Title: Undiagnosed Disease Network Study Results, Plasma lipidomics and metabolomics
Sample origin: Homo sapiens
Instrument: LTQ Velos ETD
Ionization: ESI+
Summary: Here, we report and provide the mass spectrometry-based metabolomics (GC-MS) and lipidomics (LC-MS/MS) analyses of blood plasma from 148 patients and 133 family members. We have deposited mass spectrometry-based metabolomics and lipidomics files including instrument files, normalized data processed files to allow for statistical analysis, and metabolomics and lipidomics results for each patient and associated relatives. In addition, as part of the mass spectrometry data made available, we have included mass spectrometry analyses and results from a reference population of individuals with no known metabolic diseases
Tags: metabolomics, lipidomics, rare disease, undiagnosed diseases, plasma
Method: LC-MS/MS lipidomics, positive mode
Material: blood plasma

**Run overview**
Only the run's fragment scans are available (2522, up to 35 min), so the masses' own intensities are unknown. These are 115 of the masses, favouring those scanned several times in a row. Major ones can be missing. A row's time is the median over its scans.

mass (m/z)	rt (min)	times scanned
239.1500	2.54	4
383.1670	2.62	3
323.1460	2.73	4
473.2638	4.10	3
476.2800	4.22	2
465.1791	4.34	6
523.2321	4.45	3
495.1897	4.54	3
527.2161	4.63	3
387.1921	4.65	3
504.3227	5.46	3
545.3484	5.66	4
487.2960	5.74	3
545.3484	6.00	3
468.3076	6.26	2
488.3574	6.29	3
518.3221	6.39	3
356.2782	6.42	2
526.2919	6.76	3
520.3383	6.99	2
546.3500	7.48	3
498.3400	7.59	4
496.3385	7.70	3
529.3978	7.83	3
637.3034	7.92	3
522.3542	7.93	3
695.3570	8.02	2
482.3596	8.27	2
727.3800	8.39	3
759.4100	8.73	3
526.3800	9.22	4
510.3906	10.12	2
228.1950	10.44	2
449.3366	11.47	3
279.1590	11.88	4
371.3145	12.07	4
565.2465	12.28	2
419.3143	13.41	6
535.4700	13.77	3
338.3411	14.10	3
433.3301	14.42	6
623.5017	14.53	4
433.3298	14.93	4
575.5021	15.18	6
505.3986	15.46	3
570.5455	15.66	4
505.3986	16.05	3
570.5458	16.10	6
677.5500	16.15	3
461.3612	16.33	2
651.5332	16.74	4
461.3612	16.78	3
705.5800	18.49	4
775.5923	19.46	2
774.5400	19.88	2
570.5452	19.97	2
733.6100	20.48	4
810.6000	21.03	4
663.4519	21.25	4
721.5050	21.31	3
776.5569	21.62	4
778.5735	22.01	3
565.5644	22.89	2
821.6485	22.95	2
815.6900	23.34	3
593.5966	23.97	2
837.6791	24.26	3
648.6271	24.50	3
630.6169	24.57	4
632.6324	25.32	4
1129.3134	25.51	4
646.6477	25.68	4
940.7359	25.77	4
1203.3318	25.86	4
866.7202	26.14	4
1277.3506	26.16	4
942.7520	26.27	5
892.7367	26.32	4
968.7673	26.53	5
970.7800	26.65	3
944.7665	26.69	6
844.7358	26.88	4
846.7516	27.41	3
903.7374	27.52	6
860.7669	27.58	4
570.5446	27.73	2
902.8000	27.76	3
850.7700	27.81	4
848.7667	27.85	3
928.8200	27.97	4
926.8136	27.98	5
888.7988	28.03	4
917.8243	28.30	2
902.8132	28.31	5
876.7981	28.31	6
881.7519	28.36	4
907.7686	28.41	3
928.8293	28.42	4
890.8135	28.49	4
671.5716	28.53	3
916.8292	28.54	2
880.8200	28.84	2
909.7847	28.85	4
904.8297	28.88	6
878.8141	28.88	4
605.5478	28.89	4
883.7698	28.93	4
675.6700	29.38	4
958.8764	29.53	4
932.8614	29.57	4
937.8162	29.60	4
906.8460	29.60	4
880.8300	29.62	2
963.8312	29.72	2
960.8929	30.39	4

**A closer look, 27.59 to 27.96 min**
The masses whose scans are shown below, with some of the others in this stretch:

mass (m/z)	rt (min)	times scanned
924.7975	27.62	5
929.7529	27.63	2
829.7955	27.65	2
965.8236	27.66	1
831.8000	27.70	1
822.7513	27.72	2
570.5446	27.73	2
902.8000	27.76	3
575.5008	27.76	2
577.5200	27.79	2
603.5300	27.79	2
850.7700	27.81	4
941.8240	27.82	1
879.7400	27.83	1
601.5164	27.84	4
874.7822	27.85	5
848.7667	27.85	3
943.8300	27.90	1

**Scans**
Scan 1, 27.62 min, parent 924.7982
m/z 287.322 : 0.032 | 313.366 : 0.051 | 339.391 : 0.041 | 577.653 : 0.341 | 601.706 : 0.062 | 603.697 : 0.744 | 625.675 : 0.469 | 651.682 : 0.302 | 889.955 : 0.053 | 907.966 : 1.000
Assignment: Ion formula probably C59H106NO6+.

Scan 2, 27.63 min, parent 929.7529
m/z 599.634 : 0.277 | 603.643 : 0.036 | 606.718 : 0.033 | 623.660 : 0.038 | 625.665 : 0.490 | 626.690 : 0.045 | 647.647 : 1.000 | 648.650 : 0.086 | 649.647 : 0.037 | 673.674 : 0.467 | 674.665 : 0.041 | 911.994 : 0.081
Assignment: Likely formula C59H102O6 ([M+Na]+, ion C59H102NaO6+). Estimated probability 0.90. Likely class: Glycerolipids. This scan alone may not settle the call.
Assigned peaks:
- 625.665 = C45H85+

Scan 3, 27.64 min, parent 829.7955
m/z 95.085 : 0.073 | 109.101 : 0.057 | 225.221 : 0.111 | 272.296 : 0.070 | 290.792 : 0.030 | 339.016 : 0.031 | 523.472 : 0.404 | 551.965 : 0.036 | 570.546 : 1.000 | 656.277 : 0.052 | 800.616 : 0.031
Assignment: Low-mass fragments fit 109.101 C8H13+, 95.085 C7H11+.

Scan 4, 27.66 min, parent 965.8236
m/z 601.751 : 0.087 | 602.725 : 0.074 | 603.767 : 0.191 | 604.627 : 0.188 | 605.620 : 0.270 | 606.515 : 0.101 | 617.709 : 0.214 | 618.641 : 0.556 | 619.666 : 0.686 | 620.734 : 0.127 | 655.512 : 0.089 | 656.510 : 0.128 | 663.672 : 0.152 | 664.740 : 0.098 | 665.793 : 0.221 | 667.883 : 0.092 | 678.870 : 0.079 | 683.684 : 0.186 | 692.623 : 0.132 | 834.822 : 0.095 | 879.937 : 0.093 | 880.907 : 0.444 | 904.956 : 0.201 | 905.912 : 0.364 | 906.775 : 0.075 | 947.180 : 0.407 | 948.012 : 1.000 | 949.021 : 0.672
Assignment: Ion formula probably C61H109N2O6+. This ion alone may not settle the call.

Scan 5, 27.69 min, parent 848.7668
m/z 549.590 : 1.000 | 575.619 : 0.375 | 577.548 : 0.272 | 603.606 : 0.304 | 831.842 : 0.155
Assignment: Ion formula probably C53H102NO6+. This scan alone may not settle the call.

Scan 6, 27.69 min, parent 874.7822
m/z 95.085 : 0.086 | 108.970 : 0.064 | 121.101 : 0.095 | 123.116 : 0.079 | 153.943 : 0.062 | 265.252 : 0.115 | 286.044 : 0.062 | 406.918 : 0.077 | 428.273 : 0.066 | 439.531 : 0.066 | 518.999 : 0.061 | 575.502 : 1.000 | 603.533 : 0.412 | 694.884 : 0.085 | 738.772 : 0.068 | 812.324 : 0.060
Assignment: Lipid: TG 52:3 (C55H100O6, [M+NH4]+).
Assigned peaks:
- 95.085 = C7H11+
- 121.101 = C9H13+
- 123.116 = C9H15+
- 265.252 = C18H33O+
- 575.502 = C37H67O4+
- 603.533 = C39H71O4+

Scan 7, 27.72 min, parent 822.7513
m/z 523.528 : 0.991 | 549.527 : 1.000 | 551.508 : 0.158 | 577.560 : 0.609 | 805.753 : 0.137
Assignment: Composition C51H100NO6+; not identified further. This scan alone may not settle the call.

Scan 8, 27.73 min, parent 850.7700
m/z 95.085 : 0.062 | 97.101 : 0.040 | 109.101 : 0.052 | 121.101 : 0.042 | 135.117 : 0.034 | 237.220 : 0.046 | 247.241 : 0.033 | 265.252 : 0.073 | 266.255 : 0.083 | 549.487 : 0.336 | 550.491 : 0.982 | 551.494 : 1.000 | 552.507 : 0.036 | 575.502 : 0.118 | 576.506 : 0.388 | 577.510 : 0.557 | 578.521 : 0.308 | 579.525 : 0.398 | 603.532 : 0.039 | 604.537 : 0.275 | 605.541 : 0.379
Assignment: Ion formula probably C53H102NO6+. The selected precursor is its M+2 isotope peak.

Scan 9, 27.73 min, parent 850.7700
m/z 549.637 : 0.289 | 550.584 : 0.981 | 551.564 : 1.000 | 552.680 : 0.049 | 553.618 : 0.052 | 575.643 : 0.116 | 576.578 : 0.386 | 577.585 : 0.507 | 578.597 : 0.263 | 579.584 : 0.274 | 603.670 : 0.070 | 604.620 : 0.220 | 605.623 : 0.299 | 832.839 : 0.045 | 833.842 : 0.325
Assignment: Ion formula probably C53H102NO6+. The selected precursor is its M+2 isotope peak.

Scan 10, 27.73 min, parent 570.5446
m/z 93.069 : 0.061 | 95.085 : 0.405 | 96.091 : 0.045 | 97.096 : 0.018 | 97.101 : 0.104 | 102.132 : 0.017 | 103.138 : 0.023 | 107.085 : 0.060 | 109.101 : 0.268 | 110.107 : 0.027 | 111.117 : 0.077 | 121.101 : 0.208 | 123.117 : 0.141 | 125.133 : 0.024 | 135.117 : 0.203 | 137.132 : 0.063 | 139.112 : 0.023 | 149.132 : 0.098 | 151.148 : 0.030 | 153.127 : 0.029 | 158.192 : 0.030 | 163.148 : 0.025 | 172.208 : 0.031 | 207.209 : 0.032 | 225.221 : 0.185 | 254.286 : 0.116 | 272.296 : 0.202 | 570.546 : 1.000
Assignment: Ion formula probably C35H72NO4+. This scan alone may not settle the call. Estimated probability 0.64.
Assigned peaks:
- 93.069 = C7H9+
- 95.085 = C7H11+
- 97.101 = C7H13+
- 107.085 = C8H11+
- 109.101 = C8H13+
- 111.117 = C8H15+
- 121.101 = C9H13+
- 123.117 = C9H15+
- 125.133 = C9H17+
- 135.117 = C10H15+
- 137.132 = C10H17+
- 139.112 = C9H15O+
- 149.132 = C11H17+
- 151.148 = C11H19+
- 153.127 = C10H17O+
- 163.148 = C12H19+
- 207.209 = C15H27+
- 225.221 = C15H29O+
- 570.546 = C35H72NO4+ (precursor)

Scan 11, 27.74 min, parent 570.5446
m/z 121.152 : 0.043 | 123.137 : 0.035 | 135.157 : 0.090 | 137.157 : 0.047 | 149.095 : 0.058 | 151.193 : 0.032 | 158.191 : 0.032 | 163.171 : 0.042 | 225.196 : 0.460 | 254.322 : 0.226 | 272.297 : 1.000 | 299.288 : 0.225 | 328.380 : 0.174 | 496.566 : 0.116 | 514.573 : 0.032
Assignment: Ion formula probably C35H72NO4+. This scan alone may not settle the call.

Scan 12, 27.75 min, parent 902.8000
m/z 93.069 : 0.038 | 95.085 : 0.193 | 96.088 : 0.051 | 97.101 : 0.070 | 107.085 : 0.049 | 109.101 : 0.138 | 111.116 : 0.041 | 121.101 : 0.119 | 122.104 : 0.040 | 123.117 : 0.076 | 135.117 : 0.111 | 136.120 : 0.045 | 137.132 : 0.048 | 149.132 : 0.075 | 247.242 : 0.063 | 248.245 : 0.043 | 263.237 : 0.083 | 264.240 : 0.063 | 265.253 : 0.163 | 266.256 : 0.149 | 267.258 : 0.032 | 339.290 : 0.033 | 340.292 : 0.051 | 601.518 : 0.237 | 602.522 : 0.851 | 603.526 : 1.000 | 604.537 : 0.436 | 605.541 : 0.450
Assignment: Low-mass fragments fit 149.132 C11H17+, 135.117 C10H15+, 123.117 C9H15+, 121.101 C9H13+, 109.101 C8H13+, 97.101 C7H13+, 95.085 C7H11+.

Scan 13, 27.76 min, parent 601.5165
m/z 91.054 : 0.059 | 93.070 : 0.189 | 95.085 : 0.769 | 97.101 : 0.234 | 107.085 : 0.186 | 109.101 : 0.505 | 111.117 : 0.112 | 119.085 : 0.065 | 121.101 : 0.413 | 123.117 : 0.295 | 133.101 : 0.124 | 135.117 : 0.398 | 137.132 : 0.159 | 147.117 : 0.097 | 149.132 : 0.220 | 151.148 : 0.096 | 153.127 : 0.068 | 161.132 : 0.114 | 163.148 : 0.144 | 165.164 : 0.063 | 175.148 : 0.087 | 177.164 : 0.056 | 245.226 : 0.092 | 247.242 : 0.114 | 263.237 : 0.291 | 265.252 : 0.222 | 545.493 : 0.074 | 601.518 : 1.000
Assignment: Ion formula probably C39H69O4+. Estimated probability 0.85.
Assigned peaks:
- 91.054 = C7H7+
- 93.070 = C7H9+
- 95.085 = C7H11+
- 97.101 = C7H13+
- 107.085 = C8H11+
- 109.101 = C8H13+
- 111.117 = C8H15+
- 119.085 = C9H11+
- 121.101 = C9H13+
- 123.117 = C9H15+
- 133.101 = C10H13+
- 135.117 = C10H15+
- 137.132 = C10H17+
- 147.117 = C11H15+
- 149.132 = C11H17+
- 151.148 = C11H19+
- 153.127 = C10H17O+
- 161.132 = C12H17+
- 163.148 = C12H19+
- 165.164 = C12H21+
- 175.148 = C13H19+
- 177.164 = C13H21+
- 245.226 = C18H29+
- 247.242 = C18H31+
- 263.237 = C18H31O+
- 265.252 = C18H33O+
- 545.493 = C36H65O3+ loss of C3H4O
- 601.518 = C39H69O4+ (precursor)

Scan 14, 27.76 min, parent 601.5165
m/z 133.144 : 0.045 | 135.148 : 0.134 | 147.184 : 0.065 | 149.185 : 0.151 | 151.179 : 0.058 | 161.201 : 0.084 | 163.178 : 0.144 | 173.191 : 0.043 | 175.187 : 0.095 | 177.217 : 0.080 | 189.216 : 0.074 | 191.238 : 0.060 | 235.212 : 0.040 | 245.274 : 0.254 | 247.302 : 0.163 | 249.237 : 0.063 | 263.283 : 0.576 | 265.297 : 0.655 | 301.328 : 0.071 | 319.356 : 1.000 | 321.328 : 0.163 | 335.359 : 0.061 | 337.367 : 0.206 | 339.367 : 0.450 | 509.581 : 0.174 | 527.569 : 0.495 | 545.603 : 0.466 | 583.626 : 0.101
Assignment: Ion formula probably C39H69O4+. This scan alone may not settle the call.

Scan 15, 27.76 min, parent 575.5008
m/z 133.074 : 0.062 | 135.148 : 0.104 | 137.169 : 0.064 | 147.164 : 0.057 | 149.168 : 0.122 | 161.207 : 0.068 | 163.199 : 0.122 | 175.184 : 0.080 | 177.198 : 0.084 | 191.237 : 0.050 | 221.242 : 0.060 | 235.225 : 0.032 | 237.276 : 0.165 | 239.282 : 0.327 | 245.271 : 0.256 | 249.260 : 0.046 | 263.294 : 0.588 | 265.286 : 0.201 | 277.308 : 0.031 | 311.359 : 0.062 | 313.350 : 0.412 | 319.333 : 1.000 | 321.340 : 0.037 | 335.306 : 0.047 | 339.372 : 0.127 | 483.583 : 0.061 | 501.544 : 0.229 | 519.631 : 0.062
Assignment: Composition C37H67O4+; not identified further. This scan alone may not settle the call.

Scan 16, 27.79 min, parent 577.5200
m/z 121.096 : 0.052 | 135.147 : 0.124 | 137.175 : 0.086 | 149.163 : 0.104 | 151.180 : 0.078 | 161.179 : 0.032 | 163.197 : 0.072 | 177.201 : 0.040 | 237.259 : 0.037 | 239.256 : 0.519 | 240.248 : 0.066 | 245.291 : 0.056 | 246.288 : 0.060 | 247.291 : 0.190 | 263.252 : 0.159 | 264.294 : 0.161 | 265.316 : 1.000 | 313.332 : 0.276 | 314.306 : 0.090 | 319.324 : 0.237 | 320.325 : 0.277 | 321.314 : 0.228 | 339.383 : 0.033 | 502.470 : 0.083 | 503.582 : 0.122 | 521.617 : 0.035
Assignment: Composition C37H69O4+; not identified further. This scan alone may not settle the call.

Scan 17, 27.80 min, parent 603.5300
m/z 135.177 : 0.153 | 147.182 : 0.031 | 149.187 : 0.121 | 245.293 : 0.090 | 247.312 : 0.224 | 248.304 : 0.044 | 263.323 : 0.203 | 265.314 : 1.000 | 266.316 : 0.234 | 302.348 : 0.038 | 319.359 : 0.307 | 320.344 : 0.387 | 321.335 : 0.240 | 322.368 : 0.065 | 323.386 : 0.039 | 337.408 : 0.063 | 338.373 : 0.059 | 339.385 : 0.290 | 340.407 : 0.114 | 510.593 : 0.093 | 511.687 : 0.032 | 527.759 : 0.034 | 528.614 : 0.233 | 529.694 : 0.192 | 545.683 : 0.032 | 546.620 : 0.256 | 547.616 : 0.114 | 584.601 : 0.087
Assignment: Composition C39H71O4+; not identified further. This scan alone may not settle the call.

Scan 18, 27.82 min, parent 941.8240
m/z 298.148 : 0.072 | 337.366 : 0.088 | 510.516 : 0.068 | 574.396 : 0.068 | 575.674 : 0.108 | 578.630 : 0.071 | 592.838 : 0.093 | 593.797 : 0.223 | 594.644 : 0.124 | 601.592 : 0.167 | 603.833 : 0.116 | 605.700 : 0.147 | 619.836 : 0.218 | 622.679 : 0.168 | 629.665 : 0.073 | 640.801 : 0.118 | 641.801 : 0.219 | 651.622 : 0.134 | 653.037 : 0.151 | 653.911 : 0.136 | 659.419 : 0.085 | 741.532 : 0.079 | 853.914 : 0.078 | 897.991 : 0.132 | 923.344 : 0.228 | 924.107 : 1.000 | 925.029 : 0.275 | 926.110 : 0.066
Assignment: Ion formula probably C59H109N2O6+. This ion alone may not settle the call.

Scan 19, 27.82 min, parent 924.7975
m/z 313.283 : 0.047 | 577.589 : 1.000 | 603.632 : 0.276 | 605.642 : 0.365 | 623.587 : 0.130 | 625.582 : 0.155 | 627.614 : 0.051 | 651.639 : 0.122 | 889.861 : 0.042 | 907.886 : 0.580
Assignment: Elutes with scan 2, and together they fit one molecule, C59H102O6, as [M+Na]+ there and [M+NH4]+ here. That would make the ion C59H106NO6+.

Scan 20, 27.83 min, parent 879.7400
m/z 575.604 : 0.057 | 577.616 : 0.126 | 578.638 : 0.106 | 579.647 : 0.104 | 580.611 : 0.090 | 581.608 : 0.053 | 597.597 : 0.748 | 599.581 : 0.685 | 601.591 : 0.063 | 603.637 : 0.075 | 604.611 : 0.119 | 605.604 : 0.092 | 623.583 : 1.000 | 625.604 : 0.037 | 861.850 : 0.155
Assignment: Elutes with scan 6, and together they fit one molecule, C55H100O6, as [M+NH4]+ there and [M+Na]+ here. So this ion is probably C55H100NaO6+.

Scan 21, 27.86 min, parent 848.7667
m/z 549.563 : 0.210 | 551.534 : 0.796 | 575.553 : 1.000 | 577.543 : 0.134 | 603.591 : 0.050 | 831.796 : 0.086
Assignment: Composition C53H102NO6+; not identified further. This scan alone may not settle the call.

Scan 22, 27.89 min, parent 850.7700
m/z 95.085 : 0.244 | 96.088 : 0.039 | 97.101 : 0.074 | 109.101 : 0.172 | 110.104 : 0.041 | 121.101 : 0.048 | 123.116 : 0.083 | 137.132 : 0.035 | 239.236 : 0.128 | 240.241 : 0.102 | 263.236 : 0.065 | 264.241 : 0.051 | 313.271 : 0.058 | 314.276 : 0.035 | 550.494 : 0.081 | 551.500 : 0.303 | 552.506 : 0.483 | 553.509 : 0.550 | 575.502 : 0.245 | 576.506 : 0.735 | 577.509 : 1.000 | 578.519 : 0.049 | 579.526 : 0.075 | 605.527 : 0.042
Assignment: Ion formula probably C53H102NO6+. The selected precursor is its M+2 isotope peak.

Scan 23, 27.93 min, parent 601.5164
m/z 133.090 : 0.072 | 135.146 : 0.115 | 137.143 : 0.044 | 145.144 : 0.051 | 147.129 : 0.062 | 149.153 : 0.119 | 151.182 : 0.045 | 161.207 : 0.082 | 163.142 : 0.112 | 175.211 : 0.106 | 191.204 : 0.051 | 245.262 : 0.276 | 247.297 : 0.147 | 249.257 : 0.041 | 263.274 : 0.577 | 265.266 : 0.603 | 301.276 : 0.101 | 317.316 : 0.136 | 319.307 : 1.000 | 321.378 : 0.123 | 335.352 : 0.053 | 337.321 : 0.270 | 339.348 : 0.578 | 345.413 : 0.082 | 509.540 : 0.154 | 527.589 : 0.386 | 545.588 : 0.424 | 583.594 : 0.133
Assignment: Ion formula probably C39H69O4+. This scan alone may not settle the call.

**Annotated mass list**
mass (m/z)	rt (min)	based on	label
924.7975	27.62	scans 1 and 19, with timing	probably [M+NH4]+ of the molecule that gives 929.7529 (C59H102O6)
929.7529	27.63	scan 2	probably C59H102O6 [M+Na]+
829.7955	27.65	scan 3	unlabelled
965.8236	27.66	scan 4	tentatively C61H109N2O6+
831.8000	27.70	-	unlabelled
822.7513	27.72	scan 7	probably C51H100NO6+
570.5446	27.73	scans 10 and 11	tentatively C35H72NO4+
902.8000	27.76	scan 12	unlabelled
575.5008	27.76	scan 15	probably C37H67O4+
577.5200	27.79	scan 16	probably C37H69O4+
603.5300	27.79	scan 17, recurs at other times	probably C39H71O4+ (perhaps background, or a peak's tail)
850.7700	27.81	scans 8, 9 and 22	perhaps an isotope peak of C53H102NO6+
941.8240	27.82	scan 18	tentatively C59H109N2O6+
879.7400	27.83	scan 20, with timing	probably [M+Na]+ of the molecule that gives 874.7822 (TG 52:3)
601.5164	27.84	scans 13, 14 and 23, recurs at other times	tentatively C39H69O4+ (perhaps background, or a peak's tail)
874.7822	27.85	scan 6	TG 52:3, C55H100O6 [M+NH4]+
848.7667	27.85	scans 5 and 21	tentatively C53H102NO6+
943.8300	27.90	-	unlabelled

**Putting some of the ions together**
- At 27.63 min, 2 masses probably come from one molecule, C59H102O6: 929.7529 [M+Na]+ and 924.7975 [M+NH4]+.
- At 27.85 min, 2 masses probably come from one molecule, TG 52:3 (C55H100O6): 874.7822 [M+NH4]+ and 879.7400 [M+Na]+.